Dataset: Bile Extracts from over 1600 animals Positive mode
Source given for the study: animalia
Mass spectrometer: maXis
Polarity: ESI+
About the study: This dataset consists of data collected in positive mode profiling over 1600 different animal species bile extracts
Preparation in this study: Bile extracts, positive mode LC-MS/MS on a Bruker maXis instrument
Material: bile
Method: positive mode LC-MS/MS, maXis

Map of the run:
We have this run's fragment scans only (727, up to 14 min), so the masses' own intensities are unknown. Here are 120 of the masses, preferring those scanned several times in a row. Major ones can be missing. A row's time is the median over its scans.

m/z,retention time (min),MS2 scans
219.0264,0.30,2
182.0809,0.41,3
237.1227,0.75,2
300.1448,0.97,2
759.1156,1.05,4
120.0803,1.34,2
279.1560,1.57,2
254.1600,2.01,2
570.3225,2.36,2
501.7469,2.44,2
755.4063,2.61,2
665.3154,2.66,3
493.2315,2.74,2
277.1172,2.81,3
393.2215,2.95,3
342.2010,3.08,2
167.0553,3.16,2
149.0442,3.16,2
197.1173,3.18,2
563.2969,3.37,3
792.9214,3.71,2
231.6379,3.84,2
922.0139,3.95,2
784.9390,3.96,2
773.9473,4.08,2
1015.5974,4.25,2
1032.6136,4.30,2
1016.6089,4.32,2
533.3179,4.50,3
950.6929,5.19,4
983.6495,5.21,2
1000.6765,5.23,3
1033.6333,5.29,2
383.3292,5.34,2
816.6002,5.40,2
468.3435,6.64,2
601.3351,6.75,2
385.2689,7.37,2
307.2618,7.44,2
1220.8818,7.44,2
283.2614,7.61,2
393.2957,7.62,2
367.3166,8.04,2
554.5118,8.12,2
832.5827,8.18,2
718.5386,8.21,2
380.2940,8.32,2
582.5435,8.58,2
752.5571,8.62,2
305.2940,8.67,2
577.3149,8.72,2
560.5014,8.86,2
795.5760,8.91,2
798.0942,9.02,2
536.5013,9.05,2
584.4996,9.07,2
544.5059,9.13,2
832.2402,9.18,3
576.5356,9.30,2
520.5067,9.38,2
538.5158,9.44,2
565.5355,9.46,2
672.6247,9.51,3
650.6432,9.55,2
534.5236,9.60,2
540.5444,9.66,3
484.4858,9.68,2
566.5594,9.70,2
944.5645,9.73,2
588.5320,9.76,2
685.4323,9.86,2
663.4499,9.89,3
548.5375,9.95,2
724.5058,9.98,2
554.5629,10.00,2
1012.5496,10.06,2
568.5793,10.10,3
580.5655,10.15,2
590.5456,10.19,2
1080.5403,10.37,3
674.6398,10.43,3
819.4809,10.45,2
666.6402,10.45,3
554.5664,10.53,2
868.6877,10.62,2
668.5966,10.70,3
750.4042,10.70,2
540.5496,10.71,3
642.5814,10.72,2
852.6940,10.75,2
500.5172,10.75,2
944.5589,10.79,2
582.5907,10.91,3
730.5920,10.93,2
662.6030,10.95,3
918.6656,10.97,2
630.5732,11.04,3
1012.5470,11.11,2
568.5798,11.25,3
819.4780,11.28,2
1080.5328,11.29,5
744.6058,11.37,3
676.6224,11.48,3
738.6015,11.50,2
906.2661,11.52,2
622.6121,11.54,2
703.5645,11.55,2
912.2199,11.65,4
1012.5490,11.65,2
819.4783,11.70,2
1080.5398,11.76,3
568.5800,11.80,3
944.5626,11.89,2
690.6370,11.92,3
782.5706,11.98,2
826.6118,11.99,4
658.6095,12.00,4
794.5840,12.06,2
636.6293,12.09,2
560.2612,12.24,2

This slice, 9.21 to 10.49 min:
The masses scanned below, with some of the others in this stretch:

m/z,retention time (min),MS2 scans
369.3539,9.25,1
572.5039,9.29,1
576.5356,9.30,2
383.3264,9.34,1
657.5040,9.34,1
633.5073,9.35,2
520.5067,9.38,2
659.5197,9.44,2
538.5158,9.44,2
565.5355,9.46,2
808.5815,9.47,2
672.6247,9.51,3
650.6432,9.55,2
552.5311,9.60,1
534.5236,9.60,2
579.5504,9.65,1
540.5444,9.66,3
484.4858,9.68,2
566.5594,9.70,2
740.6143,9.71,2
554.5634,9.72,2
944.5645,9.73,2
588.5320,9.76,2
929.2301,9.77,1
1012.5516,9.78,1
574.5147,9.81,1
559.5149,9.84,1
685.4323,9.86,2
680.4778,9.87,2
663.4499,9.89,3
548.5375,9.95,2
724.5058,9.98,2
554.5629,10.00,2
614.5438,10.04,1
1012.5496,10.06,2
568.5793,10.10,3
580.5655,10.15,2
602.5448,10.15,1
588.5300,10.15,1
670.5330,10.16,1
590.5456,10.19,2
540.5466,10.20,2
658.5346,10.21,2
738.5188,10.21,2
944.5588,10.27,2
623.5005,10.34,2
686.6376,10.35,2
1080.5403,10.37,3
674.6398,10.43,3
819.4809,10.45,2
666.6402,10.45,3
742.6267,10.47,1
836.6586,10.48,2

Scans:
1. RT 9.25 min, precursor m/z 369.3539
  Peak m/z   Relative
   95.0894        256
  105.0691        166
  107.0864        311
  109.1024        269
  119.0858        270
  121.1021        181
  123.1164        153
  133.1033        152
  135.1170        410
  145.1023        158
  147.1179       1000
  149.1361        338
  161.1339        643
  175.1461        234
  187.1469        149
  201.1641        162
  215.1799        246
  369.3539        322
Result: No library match. No confident formula. By mass alone: 135.1170 C10H15+, 123.1164 C9H15+, 119.0858 C9H11+, 105.0691 C8H9+.

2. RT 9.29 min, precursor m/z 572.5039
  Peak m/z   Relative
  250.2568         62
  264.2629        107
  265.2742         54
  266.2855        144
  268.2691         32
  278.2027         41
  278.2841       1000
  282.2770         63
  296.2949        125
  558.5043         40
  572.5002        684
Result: Tentatively the lipid Cer 37:5;O2 (C37H65NO3, [M+H]+).
Peaks: 278.2841 C19H36N+; 282.2770 C18H36NO+; 296.2949 C19H38NO+; 572.5002 C37H66NO3+ precursor

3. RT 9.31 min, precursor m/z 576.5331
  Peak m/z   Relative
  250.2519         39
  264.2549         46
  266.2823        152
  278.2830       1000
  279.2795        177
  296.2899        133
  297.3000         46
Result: Likely formula C37H69NO3 ([M+H]+, ion C37H70NO3+). A better scan would help confirm this.
Peaks: 266.2823 C18H36N+; 278.2830 C19H36N+

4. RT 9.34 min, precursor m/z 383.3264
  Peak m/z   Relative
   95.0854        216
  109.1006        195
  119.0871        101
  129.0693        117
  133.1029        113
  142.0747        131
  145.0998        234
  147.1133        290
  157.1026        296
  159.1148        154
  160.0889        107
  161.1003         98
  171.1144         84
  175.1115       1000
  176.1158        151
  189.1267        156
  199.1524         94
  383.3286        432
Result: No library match. Ranked ion formulas (unconfirmed): C22H43N2O3+, score 0.50. The first would be C22H42N2O3 as [M+H]+. Assuming C22H43N2O3+: fragments: 189.1267 C13H17O+, 175.1115 C12H15O+, 145.0998 C11H13+, 129.0693 C10H9+, 109.1006 C8H13+, 95.0854 C7H11+.

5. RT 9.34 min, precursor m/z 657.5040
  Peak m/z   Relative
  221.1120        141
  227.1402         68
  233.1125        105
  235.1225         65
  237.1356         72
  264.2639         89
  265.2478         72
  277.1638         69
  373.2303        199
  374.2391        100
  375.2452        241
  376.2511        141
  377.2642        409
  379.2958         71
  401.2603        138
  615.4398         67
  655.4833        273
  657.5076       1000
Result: Tentative composition C39H70NaO6+.

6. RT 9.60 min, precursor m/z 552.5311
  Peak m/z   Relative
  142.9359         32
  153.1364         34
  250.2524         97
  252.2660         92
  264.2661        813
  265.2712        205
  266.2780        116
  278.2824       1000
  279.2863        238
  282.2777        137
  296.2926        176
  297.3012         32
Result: [M+H]+ of Cer 35:1;O2, C35H69NO3 (rule-based lipid annotation).
Peaks: 250.2524 C17H32N+; 252.2660 C17H34N+; 264.2661 C18H34N+; 278.2824 C19H36N+; 282.2777 C18H36NO+; 296.2926 C19H38NO+

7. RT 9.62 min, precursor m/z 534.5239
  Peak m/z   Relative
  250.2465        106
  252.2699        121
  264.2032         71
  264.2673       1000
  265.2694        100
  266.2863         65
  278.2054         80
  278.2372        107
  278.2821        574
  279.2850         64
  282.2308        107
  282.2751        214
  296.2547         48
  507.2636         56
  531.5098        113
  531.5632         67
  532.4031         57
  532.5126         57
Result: Comes out with scan 6, and the two masses fit one molecule, C35H69NO3, as [M+H]+ there and [M+H-H2O]+ here. Cer 35:1;O2, C35H69NO3, [M+H-H2O]+; ceramide by its class-specific fragments.
Peaks: 264.2673 C18H34N+; 278.2821 C19H36N+

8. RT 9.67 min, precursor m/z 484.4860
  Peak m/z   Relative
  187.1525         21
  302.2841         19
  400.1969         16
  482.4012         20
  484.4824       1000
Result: Tentative composition C34H62N+.

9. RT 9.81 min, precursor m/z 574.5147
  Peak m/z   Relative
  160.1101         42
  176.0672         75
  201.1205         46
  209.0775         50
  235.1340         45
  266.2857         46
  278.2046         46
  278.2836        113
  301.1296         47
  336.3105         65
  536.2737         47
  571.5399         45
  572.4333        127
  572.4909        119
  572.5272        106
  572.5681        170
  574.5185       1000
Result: Tentative composition C35H69NNaO3+. This ion alone may not settle the call.

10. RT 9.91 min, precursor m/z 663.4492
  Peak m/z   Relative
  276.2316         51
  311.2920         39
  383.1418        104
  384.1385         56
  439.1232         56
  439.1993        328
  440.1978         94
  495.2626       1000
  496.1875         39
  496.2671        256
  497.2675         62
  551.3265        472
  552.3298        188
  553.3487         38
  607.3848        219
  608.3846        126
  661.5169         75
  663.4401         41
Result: [M+H]+ of C42H63O4P, probably Tris(2,4-di-tert-butylphenyl)phosphate, CC(C)(C)c1ccc(OP(=O)(Oc2ccc(C(C)(C)C)cc2C(C)(C)C)Oc2ccc(C(C)(C)C)cc2C(C)(C)C)c(C(C)(C)C)c1. Class: Organic phosphoric acids and derivatives.
Chance of each structure for C42H63O4P [M+H]+: 0.82 Tris(2,4-di-tert-butylphenyl)phosphate, CC(C)(C)c1ccc(OP(=O)(Oc2ccc(C(C)(C)C)cc2C(C)(C)C)Oc2ccc(C(C)(C)C)cc2C(C)(C)C)c(C(C)(C)C)c1; 0.18 other
Peaks: 439.1993 C26H32O4P+; 495.2626 C30H40O4P+; 551.3265 C34H48O4P+; 607.3848 C38H56O4P+

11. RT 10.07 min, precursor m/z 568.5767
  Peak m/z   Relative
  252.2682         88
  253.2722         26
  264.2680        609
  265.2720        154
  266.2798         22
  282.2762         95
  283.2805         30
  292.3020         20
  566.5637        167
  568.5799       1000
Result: Reads as inorganic or metal-containing ion. A better scan would help confirm this.

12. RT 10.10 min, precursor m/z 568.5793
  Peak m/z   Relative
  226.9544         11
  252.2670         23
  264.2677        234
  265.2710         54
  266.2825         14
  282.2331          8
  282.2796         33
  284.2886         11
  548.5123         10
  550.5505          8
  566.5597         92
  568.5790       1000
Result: Reads as inorganic or metal-containing ion. A better scan would help confirm this.

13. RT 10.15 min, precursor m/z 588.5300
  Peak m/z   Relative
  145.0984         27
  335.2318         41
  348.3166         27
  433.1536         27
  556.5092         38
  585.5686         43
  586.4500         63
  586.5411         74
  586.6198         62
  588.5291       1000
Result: Tentative composition C36H71NNaO3+. This ion alone may not settle the call.

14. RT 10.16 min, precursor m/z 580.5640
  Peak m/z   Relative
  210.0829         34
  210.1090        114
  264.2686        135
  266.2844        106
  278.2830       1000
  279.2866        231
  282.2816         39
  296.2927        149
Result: Likely formula C37H73NO3 ([M+H]+, ion C37H74NO3+). A better scan would help confirm this.
Peaks: 264.2686 C18H34N+; 266.2844 C18H36N+; 278.2830 C19H36N+; 296.2927 C19H38NO+

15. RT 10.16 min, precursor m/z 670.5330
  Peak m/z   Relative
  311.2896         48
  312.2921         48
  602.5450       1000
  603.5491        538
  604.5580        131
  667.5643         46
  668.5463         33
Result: Reads as inorganic or metal-containing ion. A better scan would help confirm this.

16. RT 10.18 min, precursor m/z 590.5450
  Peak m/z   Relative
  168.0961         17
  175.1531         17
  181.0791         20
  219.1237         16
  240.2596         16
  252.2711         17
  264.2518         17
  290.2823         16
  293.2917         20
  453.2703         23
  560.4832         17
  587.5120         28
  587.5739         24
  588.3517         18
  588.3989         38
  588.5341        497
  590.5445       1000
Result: Composition C36H73NNaO3+; not identified further. This ion alone may not settle the call.

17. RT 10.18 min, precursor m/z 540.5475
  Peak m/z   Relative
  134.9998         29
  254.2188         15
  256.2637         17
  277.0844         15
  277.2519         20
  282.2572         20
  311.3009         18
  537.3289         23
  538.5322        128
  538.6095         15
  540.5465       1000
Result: Reads as inorganic or metal-containing ion. A better scan would help confirm this.

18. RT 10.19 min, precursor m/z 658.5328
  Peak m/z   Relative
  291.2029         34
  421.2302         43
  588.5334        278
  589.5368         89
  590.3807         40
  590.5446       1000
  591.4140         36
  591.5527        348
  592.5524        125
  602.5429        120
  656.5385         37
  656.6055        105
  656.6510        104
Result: Reads as inorganic or metal-containing ion.

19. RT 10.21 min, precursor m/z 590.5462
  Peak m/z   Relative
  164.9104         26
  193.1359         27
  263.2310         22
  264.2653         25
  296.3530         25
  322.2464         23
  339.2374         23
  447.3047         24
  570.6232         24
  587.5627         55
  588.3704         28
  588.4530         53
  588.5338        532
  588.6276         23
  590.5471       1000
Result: Composition C36H73NNaO3+; not identified further. This ion alone may not settle the call.

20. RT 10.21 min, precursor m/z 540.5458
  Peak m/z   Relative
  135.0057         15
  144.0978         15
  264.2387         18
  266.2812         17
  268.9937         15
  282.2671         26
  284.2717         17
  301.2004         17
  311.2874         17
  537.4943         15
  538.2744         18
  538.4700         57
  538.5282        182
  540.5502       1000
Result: Reads as inorganic or metal-containing ion. A better scan would help confirm this.

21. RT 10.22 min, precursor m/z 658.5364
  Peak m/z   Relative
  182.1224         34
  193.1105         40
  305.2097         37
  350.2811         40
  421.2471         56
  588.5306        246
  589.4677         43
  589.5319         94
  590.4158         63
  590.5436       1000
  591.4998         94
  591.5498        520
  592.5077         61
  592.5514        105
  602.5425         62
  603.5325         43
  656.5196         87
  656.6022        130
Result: Reads as inorganic or metal-containing ion.

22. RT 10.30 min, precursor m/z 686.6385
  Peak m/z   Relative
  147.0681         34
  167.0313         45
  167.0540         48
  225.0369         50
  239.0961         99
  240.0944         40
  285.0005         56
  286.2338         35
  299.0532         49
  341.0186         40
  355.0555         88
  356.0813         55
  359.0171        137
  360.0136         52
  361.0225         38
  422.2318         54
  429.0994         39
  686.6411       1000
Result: Tentative composition C43H85NNaO3+. This ion alone may not settle the call.

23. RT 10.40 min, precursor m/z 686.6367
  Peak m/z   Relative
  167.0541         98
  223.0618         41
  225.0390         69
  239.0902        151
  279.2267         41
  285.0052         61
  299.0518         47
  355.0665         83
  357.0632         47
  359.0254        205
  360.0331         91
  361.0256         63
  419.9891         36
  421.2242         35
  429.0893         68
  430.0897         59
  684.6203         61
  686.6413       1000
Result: Tentative composition C43H85NNaO3+. This ion alone may not settle the call.

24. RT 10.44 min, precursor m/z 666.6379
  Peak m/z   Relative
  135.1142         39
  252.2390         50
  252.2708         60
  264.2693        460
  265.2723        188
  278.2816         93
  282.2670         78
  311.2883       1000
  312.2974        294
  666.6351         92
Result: Tentative composition C42H84NO4+. Much of the strong signal is not assigned to this ion.

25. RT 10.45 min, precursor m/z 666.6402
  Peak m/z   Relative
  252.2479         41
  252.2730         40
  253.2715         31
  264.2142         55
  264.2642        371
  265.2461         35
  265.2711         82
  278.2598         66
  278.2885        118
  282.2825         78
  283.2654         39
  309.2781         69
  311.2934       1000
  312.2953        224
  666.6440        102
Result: Tentative composition C42H84NO4+. A better scan would help confirm this.
Peaks: 264.2142 C13H30NO4+; 309.2781 C20H37O2+; 311.2934 C20H39O2+; 666.6440 C42H84NO4+ precursor

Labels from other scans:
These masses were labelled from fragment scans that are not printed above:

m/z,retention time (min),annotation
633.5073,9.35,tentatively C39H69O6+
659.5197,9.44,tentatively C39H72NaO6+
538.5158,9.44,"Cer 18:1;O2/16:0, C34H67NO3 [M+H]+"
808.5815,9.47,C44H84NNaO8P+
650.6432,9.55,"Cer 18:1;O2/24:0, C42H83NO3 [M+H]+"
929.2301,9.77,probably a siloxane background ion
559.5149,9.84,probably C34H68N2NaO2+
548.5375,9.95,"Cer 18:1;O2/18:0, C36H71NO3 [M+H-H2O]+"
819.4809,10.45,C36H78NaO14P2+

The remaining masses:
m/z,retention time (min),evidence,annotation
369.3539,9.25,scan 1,unknown
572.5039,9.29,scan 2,"tentatively Cer 37:5;O2, C37H65NO3 [M+H]+"
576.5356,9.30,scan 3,probably C37H69NO3 [M+H]+
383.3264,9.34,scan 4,unknown
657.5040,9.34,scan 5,tentatively C39H70NaO6+
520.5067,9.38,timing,probably [M+H-H2O]+ of the molecule that gives 538.5158 (Cer 18:1;O2/16:0)
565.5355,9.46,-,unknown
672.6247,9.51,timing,probably [M+Na]+ of the molecule that gives 650.6432 (Cer 18:1;O2/24:0)
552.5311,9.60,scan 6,"Cer 35:1;O2, C35H69NO3 [M+H]+"
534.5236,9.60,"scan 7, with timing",probably [M+H-H2O]+ of the molecule that gives 552.5311 (Cer 35:1;O2)
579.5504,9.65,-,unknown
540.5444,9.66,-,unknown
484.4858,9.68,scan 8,tentatively C34H62N+
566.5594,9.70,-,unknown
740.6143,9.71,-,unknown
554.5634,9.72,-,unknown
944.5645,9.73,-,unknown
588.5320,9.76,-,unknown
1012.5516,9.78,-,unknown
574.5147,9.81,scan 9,tentatively C35H69NNaO3+
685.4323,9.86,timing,"probably [M+Na]+ of the molecule that gives 663.4499 (likely Tris(2,4-di-tert-butylphenyl)phosphate), usually a lab contaminant"
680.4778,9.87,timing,"probably [M+NH4]+ of the molecule that gives 663.4499 (likely Tris(2,4-di-tert-butylphenyl)phosphate), usually a lab contaminant"
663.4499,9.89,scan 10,"likely Tris(2,4-di-tert-butylphenyl)phosphate, C42H63O4P [M+H]+, usually a lab contaminant"
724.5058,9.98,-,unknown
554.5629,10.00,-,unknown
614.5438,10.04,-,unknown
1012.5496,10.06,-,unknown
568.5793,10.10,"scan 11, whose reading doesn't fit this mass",unknown
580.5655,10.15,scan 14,probably C37H73NO3 [M+H]+
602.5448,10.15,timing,probably [M+Na]+ of the molecule that gives 580.5655 (C37H73NO3)
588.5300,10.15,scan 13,tentatively C36H71NNaO3+
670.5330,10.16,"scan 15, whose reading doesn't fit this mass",unknown
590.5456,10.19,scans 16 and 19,probably C36H73NNaO3+
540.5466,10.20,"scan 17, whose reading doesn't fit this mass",unknown
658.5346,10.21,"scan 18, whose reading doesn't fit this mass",unknown
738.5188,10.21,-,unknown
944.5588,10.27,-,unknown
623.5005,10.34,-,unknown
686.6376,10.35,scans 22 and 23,tentatively C43H85NNaO3+
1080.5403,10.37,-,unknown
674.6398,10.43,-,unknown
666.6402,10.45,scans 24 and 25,tentatively C42H84NO4+ (the spectrum may be mixed)
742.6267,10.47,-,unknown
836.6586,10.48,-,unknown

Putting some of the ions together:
- At 9.44 min, 2 masses probably come from one molecule, Cer 18:1;O2/16:0 (C34H67NO3): 538.5158 [M+H]+ and 520.5067 [M+H-H2O]+.
- At 9.55 min, 2 masses probably come from one molecule, Cer 18:1;O2/24:0 (C42H83NO3): 650.6432 [M+H]+ and 672.6247 [M+Na]+.
- At 9.60 min, 2 masses probably come from one molecule, Cer 35:1;O2 (C35H69NO3): 552.5311 [M+H]+ and 534.5236 [M+H-H2O]+.
- At 9.89 min, 3 masses probably come from one molecule, likely Tris(2,4-di-tert-butylphenyl)phosphate (C42H63O4P), usually a lab contaminant: 663.4499 [M+H]+, 685.4323 [M+Na]+ and 680.4778 [M+NH4]+.
- At 10.15 min, 2 masses probably come from one molecule, C37H73NO3: 580.5655 [M+H]+ and 602.5448 [M+Na]+.